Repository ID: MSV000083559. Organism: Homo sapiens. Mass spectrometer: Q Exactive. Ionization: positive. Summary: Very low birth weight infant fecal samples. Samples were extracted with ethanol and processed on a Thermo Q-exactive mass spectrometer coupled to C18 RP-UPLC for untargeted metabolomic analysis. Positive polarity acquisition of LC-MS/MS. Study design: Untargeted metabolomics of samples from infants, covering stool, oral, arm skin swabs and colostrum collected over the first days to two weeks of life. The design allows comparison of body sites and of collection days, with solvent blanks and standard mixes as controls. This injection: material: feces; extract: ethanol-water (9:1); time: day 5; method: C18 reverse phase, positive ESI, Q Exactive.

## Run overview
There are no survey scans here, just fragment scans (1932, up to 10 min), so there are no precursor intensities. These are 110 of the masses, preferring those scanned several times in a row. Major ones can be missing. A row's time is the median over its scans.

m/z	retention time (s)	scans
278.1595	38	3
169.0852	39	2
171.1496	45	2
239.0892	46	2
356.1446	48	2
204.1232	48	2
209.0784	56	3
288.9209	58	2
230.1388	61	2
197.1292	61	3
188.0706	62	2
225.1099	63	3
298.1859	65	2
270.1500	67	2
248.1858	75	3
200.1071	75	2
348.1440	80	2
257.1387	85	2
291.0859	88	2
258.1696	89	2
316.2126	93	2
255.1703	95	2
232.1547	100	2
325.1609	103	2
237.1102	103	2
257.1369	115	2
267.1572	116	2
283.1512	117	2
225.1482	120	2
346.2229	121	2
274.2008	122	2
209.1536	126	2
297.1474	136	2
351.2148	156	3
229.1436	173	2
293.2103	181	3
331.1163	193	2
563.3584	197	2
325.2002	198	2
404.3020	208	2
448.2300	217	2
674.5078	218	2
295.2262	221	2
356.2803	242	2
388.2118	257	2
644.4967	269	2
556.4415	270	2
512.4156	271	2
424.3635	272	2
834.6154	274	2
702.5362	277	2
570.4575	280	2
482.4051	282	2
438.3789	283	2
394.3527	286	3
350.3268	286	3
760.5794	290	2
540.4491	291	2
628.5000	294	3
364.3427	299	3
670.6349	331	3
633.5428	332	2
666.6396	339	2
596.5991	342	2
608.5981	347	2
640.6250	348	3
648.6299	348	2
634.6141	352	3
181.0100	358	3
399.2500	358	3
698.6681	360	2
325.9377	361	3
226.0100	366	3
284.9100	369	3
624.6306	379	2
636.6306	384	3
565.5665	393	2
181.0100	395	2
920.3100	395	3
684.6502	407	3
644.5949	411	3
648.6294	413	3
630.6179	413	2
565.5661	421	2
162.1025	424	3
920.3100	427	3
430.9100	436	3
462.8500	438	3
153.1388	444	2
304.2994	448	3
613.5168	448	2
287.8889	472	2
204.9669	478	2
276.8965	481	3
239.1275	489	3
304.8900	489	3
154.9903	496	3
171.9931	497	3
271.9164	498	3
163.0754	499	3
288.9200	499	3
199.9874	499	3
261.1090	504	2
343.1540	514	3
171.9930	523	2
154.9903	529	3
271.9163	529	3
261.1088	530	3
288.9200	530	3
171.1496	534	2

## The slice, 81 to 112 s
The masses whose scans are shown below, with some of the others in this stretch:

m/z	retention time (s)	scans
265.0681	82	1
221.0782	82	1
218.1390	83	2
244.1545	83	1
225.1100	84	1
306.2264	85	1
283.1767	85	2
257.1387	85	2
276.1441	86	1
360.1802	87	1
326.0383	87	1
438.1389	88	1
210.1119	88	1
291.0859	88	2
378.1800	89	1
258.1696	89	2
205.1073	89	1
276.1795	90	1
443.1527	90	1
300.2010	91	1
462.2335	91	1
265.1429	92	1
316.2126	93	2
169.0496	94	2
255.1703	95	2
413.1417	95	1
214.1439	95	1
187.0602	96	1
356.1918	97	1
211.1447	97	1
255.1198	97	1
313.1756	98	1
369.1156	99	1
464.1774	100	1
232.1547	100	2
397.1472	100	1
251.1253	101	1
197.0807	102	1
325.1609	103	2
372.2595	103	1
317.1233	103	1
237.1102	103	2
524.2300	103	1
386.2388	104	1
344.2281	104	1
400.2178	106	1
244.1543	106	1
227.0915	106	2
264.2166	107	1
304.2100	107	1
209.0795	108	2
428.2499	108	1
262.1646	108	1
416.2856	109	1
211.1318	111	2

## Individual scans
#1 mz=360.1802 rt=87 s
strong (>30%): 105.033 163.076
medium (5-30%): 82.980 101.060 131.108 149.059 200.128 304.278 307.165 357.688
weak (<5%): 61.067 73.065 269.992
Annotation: Fragment formulas: 163.076 C10H11O2+, 105.033 C7H5O+. The ion is C20H26NO5+.
Ranked candidates for C20H22O5 [M+NH4]+:
- Di(propylene glycol) dibenzoate, CC(COCC(C)OC(=O)c1ccccc1)OC(=O)c1ccccc1 (16%)
- other (84%)

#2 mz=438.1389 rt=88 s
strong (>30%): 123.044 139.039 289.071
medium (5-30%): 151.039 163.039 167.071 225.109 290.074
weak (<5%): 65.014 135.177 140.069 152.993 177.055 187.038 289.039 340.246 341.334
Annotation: Ion C20H24NO10+, likely [M+NH4]+ of C20H20O10; structure open.

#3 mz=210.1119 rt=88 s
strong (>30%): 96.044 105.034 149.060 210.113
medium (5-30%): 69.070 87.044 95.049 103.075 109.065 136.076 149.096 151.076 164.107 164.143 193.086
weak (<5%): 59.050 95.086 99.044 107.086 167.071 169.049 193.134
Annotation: Fragment formulas: 149.060 C9H9O2+, 105.034 C7H5O+, 96.044 C5H6NO+. Ion C11H16NO3+, likely [M+H]+ of C11H15NO3; structure open.

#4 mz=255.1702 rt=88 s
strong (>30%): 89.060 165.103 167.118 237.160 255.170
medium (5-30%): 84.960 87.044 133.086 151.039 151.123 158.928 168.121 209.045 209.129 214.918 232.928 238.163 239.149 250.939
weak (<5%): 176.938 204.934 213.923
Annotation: Losses from the precursor: H2O to 237.160, C2H6O to 209.129. Peaks explained: 237.160 C13H21N2O2+, 209.129 C11H17N2O2+, 167.118 C9H15N2O+, 165.103 C9H13N2O+, 151.123 C9H15N2+, 87.044 C4H7O2+. Ion formula probably C13H23N2O3+.

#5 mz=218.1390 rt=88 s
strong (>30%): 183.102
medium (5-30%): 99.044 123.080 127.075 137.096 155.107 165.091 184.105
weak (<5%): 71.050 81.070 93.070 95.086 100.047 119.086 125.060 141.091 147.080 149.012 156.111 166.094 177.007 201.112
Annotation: Ion C10H20NO4+, likely [M+NH4]+ of C10H16O4; structure open.
Ranked candidates for C10H16O4 [M+NH4]+:
- 6,9-dioxo-decanoic acid, CC(=O)CCC(=O)CCCCC(=O)O (18%)
- other (82%)

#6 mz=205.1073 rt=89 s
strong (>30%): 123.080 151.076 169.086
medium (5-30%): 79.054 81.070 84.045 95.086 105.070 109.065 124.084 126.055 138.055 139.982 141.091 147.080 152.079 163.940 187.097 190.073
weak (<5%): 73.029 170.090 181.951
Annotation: Ion C9H17O5+, likely [M+H]+ of C9H16O5; structure open.

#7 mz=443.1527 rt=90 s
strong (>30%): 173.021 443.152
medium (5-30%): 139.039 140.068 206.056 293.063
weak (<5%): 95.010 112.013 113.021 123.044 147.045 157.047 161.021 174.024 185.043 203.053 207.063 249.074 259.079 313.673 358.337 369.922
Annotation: Ion C18H28NaO11+, likely [M+Na]+ of C18H28O11; structure open.

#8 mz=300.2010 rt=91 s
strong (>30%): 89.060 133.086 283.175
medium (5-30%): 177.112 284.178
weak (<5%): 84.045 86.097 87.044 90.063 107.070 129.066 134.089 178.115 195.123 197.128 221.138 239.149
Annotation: Best structure, with high confidence: Hexaethylene glycol, OCCOCCOCCOCCOCCOCCO (C12H26O7, [M+NH4]+).
Ranked candidates for C12H26O7 [M+NH4]+:
- Hexaethylene glycol, OCCOCCOCCOCCOCCOCCO (94%)
- other (6%)

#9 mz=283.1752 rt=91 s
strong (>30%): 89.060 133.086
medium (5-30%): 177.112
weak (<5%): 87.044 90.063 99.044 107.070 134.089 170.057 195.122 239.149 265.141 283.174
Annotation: Assigned ions: 177.112 C8H17O4+, 133.086 C6H13O3+, 89.060 C4H9O2+. Neutral formula C12H26O7 ([M+H]+); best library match Hexaethylene glycol, SMILES OCCOCCOCCOCCOCCOCCO.

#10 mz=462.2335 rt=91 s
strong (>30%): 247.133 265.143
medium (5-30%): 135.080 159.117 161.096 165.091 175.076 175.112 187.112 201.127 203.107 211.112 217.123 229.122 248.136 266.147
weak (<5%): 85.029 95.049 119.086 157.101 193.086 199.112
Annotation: Ion C21H36NO10+, likely [M+NH4]+ of C21H32O10; structure open.
Ranked candidates for C21H32O10 [M+NH4]+:
- dihydrophaseic acid 4-O-glucoside, CC(C=CC1(O)C2(C)COC1(C)CC(OC1OC(CO)C(O)C(O)C1O)C2)=CC(=O)O (28%)
- CC1C2(OC3OC(CO)C(O)C(O)C3O)CC34CC(=O)OC3(CC(O)C4C)C1(C)CO2 (5%)
- other (67%)

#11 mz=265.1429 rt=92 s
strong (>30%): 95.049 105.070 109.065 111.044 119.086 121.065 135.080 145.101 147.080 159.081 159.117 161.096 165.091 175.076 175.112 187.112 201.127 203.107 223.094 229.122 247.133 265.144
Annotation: The ion is C15H21O4+.

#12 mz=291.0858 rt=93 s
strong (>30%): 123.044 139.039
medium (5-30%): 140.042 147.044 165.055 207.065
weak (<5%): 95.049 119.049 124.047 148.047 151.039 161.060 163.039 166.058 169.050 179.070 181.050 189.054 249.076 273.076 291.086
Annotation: Assigned ions: 147.044 C9H7O2+, 139.039 C7H7O3+, 123.044 C7H7O2+. Neutral formula C15H14O6 ([M+H]+); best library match epicatechin, SMILES Oc1cc(O)c2c(c1)OC(c1ccc(O)c(O)c1)C(O)C2. Ambiguous: 3`,4,4`,5,7-Pentahydroxyflavan (Oc1cc(O)c2c(c1)OC(c1ccc(O)c(O)c1)CC2O) fits too.

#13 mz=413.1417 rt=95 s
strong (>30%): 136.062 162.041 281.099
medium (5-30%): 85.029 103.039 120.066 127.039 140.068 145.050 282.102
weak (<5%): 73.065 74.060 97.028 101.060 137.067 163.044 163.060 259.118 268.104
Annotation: Tentative: N6-Threonylcarbamoyladenosine (C15H20N6O8, [M+H]+), CC(O)C(NC(=O)Nc1ncnc2c1ncn2C1OC(CO)C(O)C1O)C(=O)O, or a close isomer.

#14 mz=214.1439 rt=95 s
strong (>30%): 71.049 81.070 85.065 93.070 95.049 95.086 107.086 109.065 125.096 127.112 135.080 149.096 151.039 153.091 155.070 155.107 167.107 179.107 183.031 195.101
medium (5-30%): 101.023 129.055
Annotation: Ion C11H20NO3+, likely [M+NH4]+ of C11H16O3; structure open.

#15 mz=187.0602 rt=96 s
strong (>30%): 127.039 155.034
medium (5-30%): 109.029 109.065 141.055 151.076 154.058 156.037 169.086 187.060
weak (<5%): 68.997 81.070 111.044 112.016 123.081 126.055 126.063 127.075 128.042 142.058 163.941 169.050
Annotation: Ion C8H11O5+, likely [M+H]+ of C8H10O5; structure open.
Ranked candidates for C8H10O5 [M+H]+:
- 5,6-dimethoxybenzene-1,2,4-triol, COc1c(O)cc(O)c(O)c1OC (8%)
- 3,6-dimethoxybenzene-1,2,4-triol, COc1cc(O)c(OC)c(O)c1O (in silico) (7%)
- 2,4-dimethoxybenzene-1,3,5-triol, COc1c(O)cc(O)c(OC)c1O (4%)
- 4R-Talactone B, COC(=O)CC1=C(O)C(=O)OC1C (4%)
- other (77%)

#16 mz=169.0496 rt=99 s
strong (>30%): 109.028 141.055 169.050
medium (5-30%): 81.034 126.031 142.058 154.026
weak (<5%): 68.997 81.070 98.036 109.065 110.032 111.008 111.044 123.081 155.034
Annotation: Appears at about the same time as scan 15, and together they fit one molecule, C8H10O5, as [M+H]+ there and [M+H-H2O]+ here. That would make the ion C8H9O4+.

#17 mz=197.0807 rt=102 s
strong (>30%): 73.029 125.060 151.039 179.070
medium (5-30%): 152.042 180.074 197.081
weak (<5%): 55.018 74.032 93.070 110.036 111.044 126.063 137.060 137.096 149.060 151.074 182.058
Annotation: The ion is C10H13O4+.

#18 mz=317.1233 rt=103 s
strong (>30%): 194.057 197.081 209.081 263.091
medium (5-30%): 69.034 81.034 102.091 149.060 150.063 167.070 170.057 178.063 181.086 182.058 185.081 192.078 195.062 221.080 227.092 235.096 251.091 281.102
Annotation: Ion C14H21O8+, likely [M+H]+ of C14H20O8; structure open.

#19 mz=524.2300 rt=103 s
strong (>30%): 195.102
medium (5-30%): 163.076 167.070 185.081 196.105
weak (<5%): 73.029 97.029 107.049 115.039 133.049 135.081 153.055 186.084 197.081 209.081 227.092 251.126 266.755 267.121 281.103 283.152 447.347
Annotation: Ion C22H38NO13+, likely [M+NH4]+ of C22H34O13; structure open.

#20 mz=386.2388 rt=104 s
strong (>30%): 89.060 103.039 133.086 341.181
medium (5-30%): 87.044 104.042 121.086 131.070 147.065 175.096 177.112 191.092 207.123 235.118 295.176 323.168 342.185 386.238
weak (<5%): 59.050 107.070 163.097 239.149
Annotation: Fragment formulas: 341.181 C14H29O9+, 147.065 C6H11O4+, 133.086 C6H13O3+, 103.039 C4H7O3+, 89.060 C4H9O2+, 87.044 C4H7O2+. Ion C16H36NO9+, likely [M+NH4]+ of C16H32O9; structure open.
Ranked candidates for C16H32O9 [M+NH4]+:
- CCOC(=O)COCCOCCOCCOCCOCCOCCO (14%)
- other (86%)

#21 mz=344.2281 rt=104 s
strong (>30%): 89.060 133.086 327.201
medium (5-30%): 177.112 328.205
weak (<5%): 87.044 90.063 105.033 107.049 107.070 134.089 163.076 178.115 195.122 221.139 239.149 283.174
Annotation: Best structure, with high confidence: heptaethylene glycol, OCCOCCOCCOCCOCCOCCOCCO (C14H30O8, [M+NH4]+). Class: Organooxygen compounds.
Ranked candidates for C14H30O8 [M+NH4]+:
- heptaethylene glycol, OCCOCCOCCOCCOCCOCCOCCO (96%)
- other (4%)

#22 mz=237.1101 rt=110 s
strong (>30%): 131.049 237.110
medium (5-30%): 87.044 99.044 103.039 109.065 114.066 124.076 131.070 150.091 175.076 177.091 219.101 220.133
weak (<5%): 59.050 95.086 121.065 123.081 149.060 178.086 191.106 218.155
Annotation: By mass alone: 103.039 C4H7O3+, 95.086 C7H11+, 87.044 C4H7O2+, 59.050 C3H7O+. No formula scored well. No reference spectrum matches.

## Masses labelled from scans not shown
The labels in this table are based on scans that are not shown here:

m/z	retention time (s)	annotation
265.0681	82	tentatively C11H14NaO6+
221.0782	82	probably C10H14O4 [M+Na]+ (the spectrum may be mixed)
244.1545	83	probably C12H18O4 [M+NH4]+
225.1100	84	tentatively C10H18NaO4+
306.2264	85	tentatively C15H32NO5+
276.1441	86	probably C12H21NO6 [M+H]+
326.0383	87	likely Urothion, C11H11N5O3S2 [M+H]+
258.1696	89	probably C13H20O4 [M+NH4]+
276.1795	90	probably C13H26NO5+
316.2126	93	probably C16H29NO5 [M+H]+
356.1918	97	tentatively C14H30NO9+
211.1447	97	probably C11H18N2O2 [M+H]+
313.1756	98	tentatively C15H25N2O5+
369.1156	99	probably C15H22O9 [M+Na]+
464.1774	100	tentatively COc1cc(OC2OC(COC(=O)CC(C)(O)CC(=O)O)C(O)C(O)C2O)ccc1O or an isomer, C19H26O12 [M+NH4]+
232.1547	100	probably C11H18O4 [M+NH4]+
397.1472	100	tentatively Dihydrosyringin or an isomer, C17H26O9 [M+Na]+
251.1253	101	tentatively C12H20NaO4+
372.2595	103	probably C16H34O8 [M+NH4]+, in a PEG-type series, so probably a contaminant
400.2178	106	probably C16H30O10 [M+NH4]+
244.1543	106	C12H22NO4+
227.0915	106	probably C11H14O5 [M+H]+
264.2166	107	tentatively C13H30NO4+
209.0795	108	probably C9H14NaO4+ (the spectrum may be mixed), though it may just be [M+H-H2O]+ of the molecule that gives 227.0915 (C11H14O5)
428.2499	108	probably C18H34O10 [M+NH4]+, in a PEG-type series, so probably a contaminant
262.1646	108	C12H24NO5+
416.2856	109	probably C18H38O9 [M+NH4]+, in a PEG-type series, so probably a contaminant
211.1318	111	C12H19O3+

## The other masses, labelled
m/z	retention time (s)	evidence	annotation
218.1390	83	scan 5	probably C10H16O4 [M+NH4]+
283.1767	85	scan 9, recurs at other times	putatively Hexaethylene glycol, C12H26O7 [M+H]+, usually a lab contaminant (perhaps background, or a peak's tail)
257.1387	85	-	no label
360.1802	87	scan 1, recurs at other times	C20H26NO5+ (perhaps background, or a peak's tail)
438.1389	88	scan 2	probably C20H20O10 [M+NH4]+
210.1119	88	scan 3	probably C11H15NO3 [M+H]+
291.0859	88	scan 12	putatively epicatechin or an isomer, C15H14O6 [M+H]+
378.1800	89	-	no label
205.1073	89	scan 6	probably C9H16O5 [M+H]+
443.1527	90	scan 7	probably C18H28O11 [M+Na]+
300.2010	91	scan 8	Hexaethylene glycol, C12H26O7 [M+NH4]+, usually a lab contaminant
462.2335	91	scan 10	probably C21H32O10 [M+NH4]+
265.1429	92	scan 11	C15H21O4+
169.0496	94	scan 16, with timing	probably [M+H-H2O]+ of the molecule that gives 187.0602 (C8H10O5)
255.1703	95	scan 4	tentatively C13H23N2O3+
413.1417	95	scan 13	tentatively N6-Threonylcarbamoyladenosine or an isomer, C15H20N6O8 [M+H]+
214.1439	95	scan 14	probably C11H16O3 [M+NH4]+
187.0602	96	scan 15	probably C8H10O5 [M+H]+
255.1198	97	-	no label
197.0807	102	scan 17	C10H13O4+
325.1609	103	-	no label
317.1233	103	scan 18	probably C14H20O8 [M+H]+
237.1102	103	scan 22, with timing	probably [M+Na]+ of the molecule that gives 232.1547 (C11H18O4)
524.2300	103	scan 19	probably C22H34O13 [M+NH4]+
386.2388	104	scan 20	probably C16H32O9 [M+NH4]+
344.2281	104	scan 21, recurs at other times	heptaethylene glycol, C14H30O8 [M+NH4]+, usually a lab contaminant (perhaps background, or a peak's tail)
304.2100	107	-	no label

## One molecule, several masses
- At 96 s, 2 masses probably come from one molecule, C8H10O5: 187.0602 [M+H]+ and 169.0496 [M+H-H2O]+.
- At 100 s, 2 masses probably come from one molecule, C11H18O4: 232.1547 [M+NH4]+ and 237.1102 [M+Na]+.